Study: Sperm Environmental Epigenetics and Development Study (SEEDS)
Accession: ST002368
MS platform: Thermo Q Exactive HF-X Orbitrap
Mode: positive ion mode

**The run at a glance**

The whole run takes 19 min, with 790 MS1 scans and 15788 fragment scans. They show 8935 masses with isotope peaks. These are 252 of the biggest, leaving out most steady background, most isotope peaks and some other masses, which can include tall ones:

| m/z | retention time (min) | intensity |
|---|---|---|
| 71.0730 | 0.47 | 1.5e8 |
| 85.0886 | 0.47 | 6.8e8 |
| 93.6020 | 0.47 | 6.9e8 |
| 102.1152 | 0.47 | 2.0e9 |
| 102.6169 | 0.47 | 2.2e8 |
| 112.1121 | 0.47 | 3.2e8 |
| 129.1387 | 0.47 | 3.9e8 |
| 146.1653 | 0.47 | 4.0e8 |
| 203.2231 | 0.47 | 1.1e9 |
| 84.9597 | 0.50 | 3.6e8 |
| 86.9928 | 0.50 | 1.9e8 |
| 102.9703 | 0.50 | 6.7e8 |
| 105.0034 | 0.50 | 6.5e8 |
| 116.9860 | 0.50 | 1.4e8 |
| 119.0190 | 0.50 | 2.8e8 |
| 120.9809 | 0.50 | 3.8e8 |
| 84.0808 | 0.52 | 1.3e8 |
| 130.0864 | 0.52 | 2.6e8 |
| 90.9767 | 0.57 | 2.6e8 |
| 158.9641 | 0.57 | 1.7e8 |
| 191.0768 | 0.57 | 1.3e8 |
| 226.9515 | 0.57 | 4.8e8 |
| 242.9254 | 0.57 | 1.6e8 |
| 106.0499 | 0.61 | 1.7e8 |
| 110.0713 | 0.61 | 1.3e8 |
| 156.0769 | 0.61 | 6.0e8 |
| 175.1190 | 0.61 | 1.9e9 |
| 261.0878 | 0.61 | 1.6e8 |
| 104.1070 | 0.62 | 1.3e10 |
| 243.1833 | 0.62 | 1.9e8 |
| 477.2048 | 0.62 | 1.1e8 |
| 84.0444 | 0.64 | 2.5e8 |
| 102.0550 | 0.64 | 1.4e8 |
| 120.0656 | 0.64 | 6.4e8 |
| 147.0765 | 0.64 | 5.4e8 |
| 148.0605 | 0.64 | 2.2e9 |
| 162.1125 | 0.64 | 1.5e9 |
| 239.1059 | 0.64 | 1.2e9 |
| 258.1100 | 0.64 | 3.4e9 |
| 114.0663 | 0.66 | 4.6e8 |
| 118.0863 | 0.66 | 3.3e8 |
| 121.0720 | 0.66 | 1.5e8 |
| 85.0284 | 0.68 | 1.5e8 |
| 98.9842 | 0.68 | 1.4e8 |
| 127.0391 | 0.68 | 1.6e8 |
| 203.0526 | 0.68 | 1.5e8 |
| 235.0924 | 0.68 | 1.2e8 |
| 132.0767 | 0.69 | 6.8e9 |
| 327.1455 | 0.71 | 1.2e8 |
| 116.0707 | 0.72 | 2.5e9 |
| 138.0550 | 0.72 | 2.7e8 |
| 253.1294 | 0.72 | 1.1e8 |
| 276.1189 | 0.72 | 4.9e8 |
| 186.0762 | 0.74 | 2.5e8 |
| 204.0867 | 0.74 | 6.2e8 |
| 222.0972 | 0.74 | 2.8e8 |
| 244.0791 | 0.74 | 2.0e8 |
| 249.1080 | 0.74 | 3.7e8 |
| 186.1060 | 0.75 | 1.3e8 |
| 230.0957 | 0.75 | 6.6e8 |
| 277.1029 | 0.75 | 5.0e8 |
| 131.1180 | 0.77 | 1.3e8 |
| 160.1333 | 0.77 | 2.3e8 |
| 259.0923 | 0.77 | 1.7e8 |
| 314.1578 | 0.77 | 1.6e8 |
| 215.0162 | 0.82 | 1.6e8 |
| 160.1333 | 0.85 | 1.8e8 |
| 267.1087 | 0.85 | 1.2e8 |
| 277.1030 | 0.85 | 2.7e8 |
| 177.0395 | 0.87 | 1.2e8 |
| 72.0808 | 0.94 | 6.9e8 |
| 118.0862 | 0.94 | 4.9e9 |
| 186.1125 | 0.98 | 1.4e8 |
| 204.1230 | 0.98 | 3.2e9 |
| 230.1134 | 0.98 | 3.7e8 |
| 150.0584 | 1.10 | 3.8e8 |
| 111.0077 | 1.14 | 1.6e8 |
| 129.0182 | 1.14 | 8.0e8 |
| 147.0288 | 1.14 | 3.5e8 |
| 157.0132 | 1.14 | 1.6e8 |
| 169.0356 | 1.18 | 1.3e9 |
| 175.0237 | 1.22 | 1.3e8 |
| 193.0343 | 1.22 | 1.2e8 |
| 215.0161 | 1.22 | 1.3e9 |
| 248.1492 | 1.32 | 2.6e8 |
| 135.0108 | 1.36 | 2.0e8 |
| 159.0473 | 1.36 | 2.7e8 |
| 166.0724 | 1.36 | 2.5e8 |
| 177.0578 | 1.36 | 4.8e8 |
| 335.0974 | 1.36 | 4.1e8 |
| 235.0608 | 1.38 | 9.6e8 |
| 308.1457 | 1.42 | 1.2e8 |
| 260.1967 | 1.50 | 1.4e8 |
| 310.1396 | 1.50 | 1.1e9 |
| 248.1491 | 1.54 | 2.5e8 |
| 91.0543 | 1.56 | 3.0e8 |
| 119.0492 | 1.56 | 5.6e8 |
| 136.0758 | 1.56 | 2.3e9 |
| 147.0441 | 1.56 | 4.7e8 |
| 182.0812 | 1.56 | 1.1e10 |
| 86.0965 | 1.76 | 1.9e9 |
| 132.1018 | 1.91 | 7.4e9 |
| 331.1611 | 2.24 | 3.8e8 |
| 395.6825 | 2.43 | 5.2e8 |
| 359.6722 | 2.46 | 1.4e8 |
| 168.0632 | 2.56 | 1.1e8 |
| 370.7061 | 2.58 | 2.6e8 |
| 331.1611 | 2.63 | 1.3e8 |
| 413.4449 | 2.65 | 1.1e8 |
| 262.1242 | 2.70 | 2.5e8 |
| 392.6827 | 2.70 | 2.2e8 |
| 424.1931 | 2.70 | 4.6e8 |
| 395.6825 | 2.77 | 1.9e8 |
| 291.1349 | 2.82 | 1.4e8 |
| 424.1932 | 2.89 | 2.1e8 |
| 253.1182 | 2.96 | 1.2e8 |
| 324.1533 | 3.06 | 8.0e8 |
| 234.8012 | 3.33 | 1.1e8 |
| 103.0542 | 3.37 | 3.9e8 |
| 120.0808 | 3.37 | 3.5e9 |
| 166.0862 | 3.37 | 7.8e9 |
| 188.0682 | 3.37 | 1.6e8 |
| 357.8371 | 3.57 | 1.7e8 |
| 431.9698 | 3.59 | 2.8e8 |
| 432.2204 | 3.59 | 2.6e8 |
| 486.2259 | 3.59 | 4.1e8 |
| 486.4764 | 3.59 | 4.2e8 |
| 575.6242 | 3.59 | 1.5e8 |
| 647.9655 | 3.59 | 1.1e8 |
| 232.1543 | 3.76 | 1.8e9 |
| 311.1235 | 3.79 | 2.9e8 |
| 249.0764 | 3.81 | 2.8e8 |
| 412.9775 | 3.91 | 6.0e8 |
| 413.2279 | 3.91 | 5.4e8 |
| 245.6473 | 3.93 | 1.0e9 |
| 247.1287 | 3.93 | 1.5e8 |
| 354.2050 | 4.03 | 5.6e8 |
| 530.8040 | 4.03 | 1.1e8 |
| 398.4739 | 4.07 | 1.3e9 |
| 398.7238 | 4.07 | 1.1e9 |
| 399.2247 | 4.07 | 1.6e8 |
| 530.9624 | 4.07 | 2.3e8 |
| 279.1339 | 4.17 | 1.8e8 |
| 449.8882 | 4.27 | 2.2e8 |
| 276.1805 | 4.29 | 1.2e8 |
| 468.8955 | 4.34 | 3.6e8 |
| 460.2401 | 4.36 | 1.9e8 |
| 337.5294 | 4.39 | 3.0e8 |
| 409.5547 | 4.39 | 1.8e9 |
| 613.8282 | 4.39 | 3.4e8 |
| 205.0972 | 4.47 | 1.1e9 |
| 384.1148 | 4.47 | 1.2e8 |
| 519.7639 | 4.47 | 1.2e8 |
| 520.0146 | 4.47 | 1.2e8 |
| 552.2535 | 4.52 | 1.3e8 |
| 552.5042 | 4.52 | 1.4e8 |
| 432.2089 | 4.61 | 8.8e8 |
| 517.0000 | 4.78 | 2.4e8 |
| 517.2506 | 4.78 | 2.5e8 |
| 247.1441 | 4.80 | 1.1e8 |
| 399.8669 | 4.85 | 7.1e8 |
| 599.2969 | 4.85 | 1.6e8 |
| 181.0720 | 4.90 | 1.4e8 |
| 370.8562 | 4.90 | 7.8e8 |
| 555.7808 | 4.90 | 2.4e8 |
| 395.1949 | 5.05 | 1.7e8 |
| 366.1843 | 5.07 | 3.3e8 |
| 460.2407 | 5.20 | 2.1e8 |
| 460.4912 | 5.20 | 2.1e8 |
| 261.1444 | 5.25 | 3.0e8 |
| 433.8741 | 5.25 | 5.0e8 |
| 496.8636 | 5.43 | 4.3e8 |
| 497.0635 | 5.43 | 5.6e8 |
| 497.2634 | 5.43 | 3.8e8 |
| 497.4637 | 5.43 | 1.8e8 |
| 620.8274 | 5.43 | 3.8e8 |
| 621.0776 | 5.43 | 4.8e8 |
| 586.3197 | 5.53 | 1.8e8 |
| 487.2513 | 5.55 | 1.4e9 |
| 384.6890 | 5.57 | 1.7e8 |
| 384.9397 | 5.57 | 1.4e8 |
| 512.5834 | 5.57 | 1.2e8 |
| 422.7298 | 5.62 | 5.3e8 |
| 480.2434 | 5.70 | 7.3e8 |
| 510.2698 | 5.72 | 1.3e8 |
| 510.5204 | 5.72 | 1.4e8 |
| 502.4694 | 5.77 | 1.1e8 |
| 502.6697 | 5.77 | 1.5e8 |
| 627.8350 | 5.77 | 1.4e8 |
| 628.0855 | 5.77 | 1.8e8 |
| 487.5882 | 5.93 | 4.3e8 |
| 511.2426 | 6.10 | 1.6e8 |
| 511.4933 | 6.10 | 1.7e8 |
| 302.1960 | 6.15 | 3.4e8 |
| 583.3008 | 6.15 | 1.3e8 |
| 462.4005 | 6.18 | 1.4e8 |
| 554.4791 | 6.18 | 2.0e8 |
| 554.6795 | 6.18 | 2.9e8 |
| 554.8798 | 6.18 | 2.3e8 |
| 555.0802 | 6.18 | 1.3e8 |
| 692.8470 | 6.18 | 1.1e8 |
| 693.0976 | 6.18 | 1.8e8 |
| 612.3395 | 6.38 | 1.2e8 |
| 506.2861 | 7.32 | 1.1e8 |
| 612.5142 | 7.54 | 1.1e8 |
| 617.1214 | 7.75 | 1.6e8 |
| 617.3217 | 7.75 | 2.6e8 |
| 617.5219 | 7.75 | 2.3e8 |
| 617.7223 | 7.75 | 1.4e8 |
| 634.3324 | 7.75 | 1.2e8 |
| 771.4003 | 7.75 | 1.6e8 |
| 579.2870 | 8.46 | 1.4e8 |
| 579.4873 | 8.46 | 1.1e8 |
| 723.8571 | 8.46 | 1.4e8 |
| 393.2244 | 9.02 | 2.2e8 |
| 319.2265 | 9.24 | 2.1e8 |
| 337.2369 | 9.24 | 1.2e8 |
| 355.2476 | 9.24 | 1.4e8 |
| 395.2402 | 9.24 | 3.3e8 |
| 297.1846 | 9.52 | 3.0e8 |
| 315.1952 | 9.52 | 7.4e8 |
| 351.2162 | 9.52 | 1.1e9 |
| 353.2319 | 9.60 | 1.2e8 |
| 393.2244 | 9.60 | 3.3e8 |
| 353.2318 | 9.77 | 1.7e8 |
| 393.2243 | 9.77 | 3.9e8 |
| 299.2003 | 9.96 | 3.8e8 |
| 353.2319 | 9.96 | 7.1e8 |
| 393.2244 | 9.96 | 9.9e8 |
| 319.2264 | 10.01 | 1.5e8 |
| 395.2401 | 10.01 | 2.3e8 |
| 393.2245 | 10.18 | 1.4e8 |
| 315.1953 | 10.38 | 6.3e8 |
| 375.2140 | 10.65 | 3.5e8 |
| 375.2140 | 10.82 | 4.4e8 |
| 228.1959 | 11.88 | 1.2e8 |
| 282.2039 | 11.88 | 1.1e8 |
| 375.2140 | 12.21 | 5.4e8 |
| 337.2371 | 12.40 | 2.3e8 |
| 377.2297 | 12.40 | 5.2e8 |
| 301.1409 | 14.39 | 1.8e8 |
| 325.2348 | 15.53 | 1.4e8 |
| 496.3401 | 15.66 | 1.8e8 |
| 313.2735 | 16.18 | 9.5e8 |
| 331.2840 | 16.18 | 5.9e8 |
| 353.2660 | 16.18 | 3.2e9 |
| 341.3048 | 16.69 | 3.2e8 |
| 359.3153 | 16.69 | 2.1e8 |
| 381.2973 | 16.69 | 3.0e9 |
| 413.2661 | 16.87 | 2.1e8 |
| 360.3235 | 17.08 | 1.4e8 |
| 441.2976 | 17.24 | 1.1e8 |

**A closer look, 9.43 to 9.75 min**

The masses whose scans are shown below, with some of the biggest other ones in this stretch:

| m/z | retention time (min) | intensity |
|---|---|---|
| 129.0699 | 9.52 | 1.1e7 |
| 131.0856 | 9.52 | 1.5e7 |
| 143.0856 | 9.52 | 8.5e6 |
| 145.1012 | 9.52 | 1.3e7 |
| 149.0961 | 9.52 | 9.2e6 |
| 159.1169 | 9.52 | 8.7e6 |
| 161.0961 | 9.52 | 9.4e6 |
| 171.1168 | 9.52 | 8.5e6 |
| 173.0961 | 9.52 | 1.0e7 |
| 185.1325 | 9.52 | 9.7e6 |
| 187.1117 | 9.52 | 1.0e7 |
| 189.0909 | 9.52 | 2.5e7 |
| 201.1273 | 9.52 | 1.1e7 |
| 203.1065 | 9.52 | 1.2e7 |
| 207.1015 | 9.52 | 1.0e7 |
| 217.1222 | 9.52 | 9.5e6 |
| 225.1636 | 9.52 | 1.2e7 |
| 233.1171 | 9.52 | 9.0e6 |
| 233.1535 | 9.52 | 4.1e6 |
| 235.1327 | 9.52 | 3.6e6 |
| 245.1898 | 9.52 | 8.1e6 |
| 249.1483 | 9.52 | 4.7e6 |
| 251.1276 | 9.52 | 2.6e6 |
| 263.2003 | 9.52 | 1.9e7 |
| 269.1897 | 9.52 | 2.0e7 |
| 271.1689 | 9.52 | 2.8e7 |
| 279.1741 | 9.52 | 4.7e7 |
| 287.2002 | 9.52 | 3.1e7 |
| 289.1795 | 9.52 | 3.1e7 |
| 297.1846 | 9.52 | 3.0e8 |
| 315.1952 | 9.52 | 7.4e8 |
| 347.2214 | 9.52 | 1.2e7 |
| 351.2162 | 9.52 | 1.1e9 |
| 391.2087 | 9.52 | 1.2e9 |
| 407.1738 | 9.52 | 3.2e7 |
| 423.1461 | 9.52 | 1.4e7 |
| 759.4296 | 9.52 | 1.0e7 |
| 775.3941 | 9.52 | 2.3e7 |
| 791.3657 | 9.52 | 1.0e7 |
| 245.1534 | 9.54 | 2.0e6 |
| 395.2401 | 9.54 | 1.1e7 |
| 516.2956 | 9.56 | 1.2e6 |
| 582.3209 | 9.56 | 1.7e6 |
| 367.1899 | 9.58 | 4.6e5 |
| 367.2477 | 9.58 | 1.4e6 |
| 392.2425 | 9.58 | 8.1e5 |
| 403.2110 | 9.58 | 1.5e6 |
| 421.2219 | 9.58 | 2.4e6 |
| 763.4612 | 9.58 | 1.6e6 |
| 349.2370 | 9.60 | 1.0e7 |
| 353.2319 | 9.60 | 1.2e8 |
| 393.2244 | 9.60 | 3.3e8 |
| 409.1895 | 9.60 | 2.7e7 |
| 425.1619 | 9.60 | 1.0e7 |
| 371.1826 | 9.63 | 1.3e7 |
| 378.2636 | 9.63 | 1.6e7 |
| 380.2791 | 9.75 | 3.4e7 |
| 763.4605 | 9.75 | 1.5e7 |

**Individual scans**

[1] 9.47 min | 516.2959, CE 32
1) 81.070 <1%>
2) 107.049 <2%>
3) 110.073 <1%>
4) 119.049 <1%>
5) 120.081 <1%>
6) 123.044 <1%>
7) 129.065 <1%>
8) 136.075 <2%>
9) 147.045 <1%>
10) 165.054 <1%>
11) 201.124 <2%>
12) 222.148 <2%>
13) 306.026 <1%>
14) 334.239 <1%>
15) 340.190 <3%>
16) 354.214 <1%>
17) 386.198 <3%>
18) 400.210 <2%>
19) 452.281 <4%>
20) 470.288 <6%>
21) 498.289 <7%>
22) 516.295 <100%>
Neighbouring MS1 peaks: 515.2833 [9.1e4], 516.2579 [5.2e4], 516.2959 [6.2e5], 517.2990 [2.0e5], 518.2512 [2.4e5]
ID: Ion C29H42NO7+, likely [M+H]+ of C29H41NO7; structure open.

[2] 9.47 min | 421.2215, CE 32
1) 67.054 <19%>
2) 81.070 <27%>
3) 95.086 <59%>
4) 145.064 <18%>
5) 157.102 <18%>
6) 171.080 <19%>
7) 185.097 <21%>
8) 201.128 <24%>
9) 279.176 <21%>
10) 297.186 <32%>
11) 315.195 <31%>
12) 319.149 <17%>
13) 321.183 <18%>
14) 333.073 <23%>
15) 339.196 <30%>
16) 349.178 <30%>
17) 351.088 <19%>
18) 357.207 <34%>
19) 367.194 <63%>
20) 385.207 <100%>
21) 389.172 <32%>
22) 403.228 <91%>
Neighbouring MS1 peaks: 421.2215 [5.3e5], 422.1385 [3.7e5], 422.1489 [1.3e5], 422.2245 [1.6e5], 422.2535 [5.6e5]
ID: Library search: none. No confident formula. Precursor loses CH2O2 + H2O to 357.207. Fragments with one fitting formula: 95.086 C7H11+, 81.070 C6H9+, 67.054 C5H7+.

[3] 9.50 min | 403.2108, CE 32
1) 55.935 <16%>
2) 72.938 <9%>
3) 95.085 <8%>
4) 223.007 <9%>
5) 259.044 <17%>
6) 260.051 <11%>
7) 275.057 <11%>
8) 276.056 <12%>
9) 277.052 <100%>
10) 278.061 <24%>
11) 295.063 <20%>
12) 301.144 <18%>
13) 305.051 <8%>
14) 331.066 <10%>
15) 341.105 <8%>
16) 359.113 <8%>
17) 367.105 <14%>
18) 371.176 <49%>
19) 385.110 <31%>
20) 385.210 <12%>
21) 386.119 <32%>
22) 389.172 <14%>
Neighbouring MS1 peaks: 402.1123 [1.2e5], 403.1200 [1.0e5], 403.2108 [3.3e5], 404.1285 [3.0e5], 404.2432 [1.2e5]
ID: Ion formula C23H31O6+; adduct and structure open. This scan alone may not settle the call. Much of the strong signal is not assigned to this ion.

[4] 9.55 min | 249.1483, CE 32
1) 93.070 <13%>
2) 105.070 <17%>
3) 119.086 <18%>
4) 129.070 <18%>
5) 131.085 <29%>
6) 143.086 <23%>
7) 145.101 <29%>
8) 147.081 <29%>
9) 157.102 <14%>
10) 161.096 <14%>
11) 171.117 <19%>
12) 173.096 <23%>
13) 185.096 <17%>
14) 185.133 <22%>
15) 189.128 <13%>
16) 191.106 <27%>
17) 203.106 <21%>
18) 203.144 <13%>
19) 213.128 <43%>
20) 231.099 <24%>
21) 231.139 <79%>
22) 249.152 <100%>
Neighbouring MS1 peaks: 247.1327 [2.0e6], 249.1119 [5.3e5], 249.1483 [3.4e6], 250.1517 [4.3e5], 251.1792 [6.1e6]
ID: [M+H]+, C15H20O3, C=C1C(=O)OC2C1CCC(C)=CCCC1(C)OC21, parthenolide [level 2] The spectrum does not separate it from Damsin (C=C1C(=O)OC2C1CCC(C)C1CCC(=O)C12C). Compound class: Prenol lipids.
Peak assignments: 93.070: C7H9+ (C8H12O3 lost) | 105.070: C8H9+ (C7H12O3 lost) | 119.086: C9H11+ (C6H10O3 lost) | 129.070: C10H9+ (C5H12O3 lost) | 131.085: C10H11+ (C5H10O3 lost) | 143.086: C11H11+ (C4H10O3 lost) | 145.101: C11H13+ (C4H8O3 lost) | 147.081: C10H11O+ (C5H10O2 lost) | 157.102: C12H13+ (C3H8O3 lost) | 161.096: C11H13O+ (C4H8O2 lost) | 171.117: C13H15+ (C2H6O3 lost) | 173.096: C12H13O+ (C3H8O2 lost) | 185.133: C14H17+ (CH2O2 + H2O lost) | 189.128: C13H17O+ (C2H4O2 lost) | 191.106: C12H15O2+ (C3H6O lost) | 203.106: C13H15O2+ (C2H6O lost) | 213.128: C15H17O+ (2 H2O lost) | 231.139: C15H19O2+ (H2O lost)

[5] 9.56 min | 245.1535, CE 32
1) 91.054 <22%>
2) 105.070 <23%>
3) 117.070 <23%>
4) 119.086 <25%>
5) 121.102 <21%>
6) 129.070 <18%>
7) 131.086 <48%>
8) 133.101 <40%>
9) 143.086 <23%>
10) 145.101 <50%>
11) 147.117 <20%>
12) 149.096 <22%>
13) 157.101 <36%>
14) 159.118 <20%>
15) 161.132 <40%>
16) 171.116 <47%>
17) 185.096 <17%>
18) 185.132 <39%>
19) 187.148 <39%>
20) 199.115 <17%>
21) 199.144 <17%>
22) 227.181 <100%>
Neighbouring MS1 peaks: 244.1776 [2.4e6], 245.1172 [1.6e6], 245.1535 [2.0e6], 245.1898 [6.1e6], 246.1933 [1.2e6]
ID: Ion formula C16H21O2+; adduct and structure open. Estimated probability 1.00. The spectrum may be mixed.
Peak assignments: 91.054: C7H7+ (C9H14O2 lost) | 105.070: C8H9+ (C8H12O2 lost) | 117.070: C9H9+ (C7H12O2 lost) | 119.086: C9H11+ (C7H10O2 lost) | 121.102: C9H13+ (C7H8O2 lost) | 129.070: C10H9+ (C6H12O2 lost) | 131.086: C10H11+ (C6H10O2 lost) | 133.101: C10H13+ (C6H8O2 lost) | 143.086: C11H11+ (C5H10O2 lost) | 145.101: C11H13+ (C5H8O2 lost) | 147.117: C11H15+ (C5H6O2 lost) | 149.096: C10H13O+ (C6H8O lost) | 157.101: C12H13+ (C4H8O2 lost) | 159.118: C12H15+ (C4H6O2 lost) | 161.132: C12H17+ (C4H4O2 lost) | 171.116: C13H15+ (C3H6O2 lost) | 185.096: C13H13O+ (C3H8O lost) | 185.132: C14H17+ (C2H4O2 lost) | 187.148: C14H19+ (C2H2O2 lost)

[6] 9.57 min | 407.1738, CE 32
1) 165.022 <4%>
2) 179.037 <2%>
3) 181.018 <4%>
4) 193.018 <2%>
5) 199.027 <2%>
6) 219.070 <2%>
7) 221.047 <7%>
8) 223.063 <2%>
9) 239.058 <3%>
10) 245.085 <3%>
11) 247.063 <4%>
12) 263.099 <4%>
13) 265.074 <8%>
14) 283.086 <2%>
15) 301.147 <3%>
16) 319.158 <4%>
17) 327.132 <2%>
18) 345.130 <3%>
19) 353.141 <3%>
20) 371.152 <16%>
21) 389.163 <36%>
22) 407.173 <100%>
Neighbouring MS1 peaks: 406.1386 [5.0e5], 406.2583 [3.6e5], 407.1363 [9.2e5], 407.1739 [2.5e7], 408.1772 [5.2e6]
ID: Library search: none. No confident formula. Precursor loses H2O to 389.163, 2 H2O to 371.152.

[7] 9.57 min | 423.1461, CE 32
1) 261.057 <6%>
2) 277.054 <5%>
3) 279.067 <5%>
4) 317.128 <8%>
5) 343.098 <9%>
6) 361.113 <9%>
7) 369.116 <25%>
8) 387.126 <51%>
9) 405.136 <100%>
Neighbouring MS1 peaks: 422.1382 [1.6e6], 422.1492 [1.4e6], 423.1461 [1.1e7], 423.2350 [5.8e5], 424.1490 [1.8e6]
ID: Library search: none. Candidate ion formulas, none certain: C19H21F2N4O5+ 0.08. Precursor loses H2O to 405.136, 2 H2O to 387.126.

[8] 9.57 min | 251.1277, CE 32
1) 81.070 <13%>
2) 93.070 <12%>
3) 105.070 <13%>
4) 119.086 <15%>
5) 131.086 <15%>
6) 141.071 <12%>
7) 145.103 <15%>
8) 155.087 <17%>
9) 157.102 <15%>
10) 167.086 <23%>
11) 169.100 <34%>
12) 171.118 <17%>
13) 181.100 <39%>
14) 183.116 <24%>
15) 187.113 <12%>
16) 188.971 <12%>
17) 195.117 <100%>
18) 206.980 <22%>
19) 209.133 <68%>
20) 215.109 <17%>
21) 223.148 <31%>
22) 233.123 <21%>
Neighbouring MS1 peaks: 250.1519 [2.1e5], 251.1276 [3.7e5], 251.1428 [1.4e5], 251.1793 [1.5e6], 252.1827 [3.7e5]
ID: Ion formula C14H19O4+; adduct and structure open. This ion alone may not settle the call. The spectrum may be mixed.

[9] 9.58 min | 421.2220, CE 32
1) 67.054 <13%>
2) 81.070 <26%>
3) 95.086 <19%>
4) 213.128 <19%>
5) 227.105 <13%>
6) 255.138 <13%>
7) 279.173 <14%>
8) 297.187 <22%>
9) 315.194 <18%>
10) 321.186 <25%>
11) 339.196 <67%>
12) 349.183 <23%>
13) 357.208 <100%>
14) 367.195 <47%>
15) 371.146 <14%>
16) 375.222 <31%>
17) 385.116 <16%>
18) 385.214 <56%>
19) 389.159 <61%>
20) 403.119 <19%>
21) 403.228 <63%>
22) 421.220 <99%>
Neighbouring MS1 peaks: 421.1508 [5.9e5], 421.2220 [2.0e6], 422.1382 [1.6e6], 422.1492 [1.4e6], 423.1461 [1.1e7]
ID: Ion formula C23H33O7+; adduct and structure open. This scan alone may not settle the call.

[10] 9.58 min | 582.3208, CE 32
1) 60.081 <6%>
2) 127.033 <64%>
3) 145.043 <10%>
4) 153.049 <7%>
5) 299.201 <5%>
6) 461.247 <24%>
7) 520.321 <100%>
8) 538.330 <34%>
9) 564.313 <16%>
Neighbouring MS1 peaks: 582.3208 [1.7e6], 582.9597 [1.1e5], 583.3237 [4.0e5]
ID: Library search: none. Candidate ion formulas, none certain: C29H48N3O7S+ 0.53. Top candidate: [M+H]+ of C29H47N3O7S. Assuming C29H48N3O7S+: peaks explained: 538.330 C28H48N3O5S+, 520.321 C28H46N3O4S+, 461.247 C25H37N2O4S+, 299.201 C20H27O2+, 153.049 C7H9N2S+, 145.043 C5H9N2OS+, 127.033 C5H7N2S+, 60.081 C3H10N+. Precursor loses CO2 to 538.330.

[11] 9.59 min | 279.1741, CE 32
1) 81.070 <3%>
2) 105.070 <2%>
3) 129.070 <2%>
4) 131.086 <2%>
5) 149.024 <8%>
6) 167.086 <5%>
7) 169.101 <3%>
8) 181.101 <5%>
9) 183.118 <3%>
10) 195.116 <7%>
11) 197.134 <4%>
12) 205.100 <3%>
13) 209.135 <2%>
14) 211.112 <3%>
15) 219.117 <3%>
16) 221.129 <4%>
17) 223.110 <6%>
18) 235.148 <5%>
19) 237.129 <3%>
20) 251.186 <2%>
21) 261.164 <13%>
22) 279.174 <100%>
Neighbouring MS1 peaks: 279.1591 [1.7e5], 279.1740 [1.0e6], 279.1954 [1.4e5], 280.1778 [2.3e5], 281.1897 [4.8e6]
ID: Tentatively the lipid FA 20:8 (C20H24O2, [M+H-H2O]+). Estimated probability 0.54.
Peak assignments: 81.070: C6H9+ (C14H14O lost) | 105.070: C8H9+ (C12H14O lost) | 129.070: C10H9+ (C10H14O lost) | 131.086: C10H11+ (C10H12O lost) | 167.086: C13H11+ (C7H12O lost) | 169.101: C13H13+ (C7H10O lost) | 181.101: C14H13+ (C6H10O lost) | 197.134: C15H17+ (C5H6O lost) | 211.112: C15H15O+ (C5H8 lost) | 219.117: C17H15+ (C3H8O lost) | 235.148: C18H19+ (C2H4O lost) | 261.164: C20H21+ (H2O lost) | 279.174: C20H23O+ (precursor)

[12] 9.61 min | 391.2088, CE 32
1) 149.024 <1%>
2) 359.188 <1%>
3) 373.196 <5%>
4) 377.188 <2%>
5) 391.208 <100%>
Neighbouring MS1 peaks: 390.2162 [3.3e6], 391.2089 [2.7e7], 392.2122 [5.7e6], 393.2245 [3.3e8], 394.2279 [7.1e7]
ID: Ion formula probably C20H32NaO6+.

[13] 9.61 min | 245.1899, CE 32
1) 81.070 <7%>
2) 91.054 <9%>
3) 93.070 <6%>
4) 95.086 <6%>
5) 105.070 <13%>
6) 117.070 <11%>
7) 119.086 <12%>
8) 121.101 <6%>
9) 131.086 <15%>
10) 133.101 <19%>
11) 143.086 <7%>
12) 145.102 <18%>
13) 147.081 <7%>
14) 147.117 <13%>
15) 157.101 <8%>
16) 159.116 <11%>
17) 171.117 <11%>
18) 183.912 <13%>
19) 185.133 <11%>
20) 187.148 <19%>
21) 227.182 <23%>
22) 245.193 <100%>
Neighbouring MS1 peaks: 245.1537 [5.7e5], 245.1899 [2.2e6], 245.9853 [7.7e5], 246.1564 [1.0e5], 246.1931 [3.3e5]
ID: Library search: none. No confident formula. Fragments with one fitting formula: 171.117 C13H15+, 157.101 C12H13+, 147.117 C11H15+, 145.102 C11H13+, 143.086 C11H11+, 133.101 C10H13+, 131.086 C10H11+, 121.101 C9H13+, 119.086 C9H11+, 117.070 C9H9+, 105.070 C8H9+, 95.086 C7H11+, 93.070 C7H9+, 91.054 C7H7+, 81.070 C6H9+. Commonly read as 91.054 (benzyl or tropylium), though other structures fit.

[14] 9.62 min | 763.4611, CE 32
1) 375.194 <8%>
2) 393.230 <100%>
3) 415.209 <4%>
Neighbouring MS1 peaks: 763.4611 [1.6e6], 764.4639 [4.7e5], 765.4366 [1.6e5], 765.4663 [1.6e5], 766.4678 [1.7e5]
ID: Ion formula probably C40H68NaO12+. This scan alone may not settle the call.

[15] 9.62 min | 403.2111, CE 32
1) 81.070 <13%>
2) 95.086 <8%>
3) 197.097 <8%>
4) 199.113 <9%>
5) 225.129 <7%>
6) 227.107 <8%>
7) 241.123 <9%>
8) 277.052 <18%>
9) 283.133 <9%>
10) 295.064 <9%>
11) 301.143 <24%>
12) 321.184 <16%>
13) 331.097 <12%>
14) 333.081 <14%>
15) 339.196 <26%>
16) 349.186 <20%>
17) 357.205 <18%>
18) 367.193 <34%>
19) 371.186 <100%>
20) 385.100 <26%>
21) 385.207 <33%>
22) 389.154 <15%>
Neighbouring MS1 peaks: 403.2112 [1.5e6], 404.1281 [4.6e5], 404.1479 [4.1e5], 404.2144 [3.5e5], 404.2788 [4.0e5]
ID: Ion formula C23H31O6+; adduct and structure open. This scan alone may not settle the call.

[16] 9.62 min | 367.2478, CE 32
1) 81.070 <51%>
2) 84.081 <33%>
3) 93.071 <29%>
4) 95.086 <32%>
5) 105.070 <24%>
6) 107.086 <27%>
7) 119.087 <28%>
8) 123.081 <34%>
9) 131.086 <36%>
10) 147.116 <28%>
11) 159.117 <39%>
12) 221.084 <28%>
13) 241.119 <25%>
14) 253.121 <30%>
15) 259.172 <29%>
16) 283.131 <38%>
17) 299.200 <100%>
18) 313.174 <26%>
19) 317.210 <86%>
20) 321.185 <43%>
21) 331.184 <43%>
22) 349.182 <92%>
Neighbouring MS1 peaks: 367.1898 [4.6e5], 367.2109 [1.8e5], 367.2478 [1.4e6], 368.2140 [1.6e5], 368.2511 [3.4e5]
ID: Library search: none. No confident formula. Fragments with one fitting formula: 159.117 C12H15+, 131.086 C10H11+, 105.070 C8H9+, 95.086 C7H11+, 84.081 C5H10N+, 81.070 C6H9+. Commonly read as 84.081 (lysine or pipecolate immonium), though other structures fit.

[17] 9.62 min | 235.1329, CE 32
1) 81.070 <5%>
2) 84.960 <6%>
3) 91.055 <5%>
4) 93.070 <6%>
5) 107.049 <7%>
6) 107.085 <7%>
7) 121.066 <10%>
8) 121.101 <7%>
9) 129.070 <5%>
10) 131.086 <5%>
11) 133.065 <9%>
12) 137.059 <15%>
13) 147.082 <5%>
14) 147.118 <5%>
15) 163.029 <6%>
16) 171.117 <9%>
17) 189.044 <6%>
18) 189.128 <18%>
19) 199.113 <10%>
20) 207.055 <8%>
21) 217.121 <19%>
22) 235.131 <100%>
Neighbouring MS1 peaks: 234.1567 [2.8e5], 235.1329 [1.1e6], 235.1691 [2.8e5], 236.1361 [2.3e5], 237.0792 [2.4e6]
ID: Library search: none. No confident formula. Precursor loses CH2O2 to 189.128, CH2O2 + H2O to 171.117. Fragments with one fitting formula: 171.117 C13H15+, 129.070 C10H9+, 121.101 C9H13+, 107.085 C8H11+, 107.049 C7H7O+, 93.070 C7H9+, 91.055 C7H7+, 81.070 C6H9+. Commonly read as 91.055 (benzyl or tropylium), though other structures fit.

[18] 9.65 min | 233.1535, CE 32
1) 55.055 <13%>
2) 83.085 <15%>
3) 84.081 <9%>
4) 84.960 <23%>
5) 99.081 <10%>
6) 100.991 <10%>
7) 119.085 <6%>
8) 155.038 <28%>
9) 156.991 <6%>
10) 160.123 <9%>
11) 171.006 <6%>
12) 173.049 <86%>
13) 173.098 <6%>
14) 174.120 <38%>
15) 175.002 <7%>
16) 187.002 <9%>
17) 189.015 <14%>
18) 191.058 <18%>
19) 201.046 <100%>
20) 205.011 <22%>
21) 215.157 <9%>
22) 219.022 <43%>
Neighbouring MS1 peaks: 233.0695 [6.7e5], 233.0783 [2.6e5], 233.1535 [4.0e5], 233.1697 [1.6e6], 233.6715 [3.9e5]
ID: Ion formula C15H21O2+; adduct and structure open. This scan alone may not settle the call. Much of the strong signal is not assigned to this ion. The spectrum may be mixed.

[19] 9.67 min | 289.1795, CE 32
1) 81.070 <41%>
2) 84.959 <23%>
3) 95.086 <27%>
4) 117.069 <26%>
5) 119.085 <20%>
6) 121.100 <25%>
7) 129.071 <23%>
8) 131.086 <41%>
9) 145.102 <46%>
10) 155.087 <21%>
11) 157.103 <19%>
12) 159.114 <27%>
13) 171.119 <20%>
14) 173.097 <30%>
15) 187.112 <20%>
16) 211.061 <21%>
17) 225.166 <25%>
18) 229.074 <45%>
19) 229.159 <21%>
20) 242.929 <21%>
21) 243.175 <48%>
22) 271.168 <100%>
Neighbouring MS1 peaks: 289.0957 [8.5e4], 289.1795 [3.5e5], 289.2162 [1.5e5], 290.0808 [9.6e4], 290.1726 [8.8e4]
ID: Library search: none. No confident formula. Precursor loses C2H4O2 to 229.159. Fragments with one fitting formula: 145.102 C11H13+, 131.086 C10H11+, 95.086 C7H11+, 81.070 C6H9+.

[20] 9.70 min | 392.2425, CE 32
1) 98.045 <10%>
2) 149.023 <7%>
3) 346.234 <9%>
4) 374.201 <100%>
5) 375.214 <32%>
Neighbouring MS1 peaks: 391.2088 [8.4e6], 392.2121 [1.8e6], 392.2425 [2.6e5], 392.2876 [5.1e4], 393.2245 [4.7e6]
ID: Ion formula probably C22H34NO5+. This ion alone may not settle the call. The spectrum may be mixed.

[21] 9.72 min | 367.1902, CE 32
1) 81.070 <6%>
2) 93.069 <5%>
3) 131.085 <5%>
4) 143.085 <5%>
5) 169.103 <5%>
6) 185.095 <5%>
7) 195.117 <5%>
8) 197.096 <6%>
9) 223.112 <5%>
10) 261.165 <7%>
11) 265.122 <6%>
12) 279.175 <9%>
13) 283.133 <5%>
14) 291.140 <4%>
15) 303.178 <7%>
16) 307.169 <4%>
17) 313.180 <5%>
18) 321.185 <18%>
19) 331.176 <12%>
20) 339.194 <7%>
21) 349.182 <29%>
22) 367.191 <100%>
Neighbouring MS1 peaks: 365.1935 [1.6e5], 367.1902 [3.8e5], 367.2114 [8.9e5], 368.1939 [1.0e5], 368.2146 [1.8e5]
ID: Ion formula C23H27O4+; adduct and structure open. Estimated probability 0.98. The spectrum may be mixed.
Peak assignments: 81.070: C6H9+ | 93.069: C7H9+ | 131.085: C10H11+ | 143.085: C11H11+ | 195.117: C15H15+ (C8H12O4 lost) | 197.096: C14H13O+ (C9H14O3 lost) | 223.112: C16H15O+ (C7H12O3 lost) | 265.122: C18H17O2+ (C5H10O2 lost) | 279.175: C20H23O+ (C3H4O3 lost) | 283.133: C18H19O3+ (C5H8O lost) | 307.169: C21H23O2+ (C2H4O2 lost) | 313.180: C20H25O3+ (C3H2O lost) | 321.185: C22H25O2+ (CH2O2 lost) | 367.191: C23H27O4+ (precursor)

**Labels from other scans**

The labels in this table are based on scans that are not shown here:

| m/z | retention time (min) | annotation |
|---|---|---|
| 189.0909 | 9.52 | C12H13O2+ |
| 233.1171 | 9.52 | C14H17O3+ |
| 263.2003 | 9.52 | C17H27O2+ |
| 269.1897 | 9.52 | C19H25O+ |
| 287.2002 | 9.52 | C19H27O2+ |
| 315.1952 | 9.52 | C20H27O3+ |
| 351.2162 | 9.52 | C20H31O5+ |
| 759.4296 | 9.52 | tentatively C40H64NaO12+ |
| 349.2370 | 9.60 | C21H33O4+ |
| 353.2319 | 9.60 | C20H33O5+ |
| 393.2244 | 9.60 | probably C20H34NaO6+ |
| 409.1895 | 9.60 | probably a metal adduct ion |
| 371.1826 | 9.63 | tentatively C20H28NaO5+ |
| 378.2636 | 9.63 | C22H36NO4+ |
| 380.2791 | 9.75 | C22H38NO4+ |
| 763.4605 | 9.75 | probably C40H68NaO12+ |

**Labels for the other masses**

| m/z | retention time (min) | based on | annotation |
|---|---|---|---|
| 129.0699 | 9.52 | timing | probably an in-source fragment of the molecule that gives 279.1741 (tentatively FA 20:8) |
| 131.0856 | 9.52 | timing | probably an in-source fragment of the molecule that gives 279.1741 (tentatively FA 20:8) |
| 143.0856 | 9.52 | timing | probably an in-source fragment of the molecule that gives 249.1483 (putatively parthenolide or an isomer) |
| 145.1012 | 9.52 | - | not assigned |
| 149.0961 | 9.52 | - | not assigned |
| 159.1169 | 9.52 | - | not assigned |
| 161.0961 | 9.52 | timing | probably an in-source fragment of the molecule that gives 249.1483 (putatively parthenolide or an isomer) |
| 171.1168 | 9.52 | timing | probably an in-source fragment of the molecule that gives 249.1483 (putatively parthenolide or an isomer) |
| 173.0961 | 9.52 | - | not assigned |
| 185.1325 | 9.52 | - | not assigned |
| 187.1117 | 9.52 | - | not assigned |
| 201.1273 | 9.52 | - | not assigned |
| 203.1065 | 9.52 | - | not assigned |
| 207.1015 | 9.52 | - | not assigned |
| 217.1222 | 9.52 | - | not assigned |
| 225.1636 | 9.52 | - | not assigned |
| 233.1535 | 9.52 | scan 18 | probably C15H21O2+ (the spectrum may be mixed) |
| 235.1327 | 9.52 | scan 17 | not assigned |
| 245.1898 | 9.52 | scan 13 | not assigned |
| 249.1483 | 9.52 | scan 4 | putatively parthenolide or an isomer, C15H20O3 [M+H]+ |
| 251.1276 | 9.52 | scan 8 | probably C14H19O4+ (the spectrum may be mixed) |
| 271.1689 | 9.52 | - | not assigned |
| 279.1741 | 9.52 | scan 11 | tentatively FA 20:8, C20H24O2 [M+H-H2O]+ |
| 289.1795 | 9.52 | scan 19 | not assigned |
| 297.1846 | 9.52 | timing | probably [M+H]+ of the molecule that gives 279.1741 (tentatively FA 20:8) |
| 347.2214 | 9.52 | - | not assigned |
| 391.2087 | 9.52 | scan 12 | tentatively C20H32NaO6+ |
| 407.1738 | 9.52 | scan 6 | not assigned |
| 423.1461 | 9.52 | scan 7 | not assigned |
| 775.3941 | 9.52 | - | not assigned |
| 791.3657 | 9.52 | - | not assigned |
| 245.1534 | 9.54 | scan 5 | C16H21O2+ (the spectrum may be mixed) |
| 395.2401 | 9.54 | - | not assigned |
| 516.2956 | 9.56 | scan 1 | probably C29H41NO7 [M+H]+ |
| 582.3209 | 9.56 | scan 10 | not assigned |
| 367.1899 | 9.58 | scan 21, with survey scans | probably an isotope peak of 365.1930, and not the ion that its scan alone suggests |
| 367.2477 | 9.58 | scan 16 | not assigned |
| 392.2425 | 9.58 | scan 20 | tentatively C22H34NO5+ (the spectrum may be mixed) |
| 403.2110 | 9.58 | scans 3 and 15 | probably C23H31O6+ (the spectrum may be mixed) |
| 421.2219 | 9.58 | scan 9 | probably C23H33O7+ |
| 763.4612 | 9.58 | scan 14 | tentatively C40H68NaO12+ |
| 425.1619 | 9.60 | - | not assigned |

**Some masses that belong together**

- At 9.52 min, 4 masses probably come from one molecule, putatively parthenolide or an isomer (C15H20O3): 249.1483 [M+H]+, 143.0856 fragment, 161.0961 fragment and 171.1168 fragment.
- At 9.52 min, 4 masses probably come from one molecule, tentatively FA 20:8 (C20H24O2): 279.1741 [M+H-H2O]+, 297.1846 [M+H]+, 129.0699 fragment and 131.0856 fragment.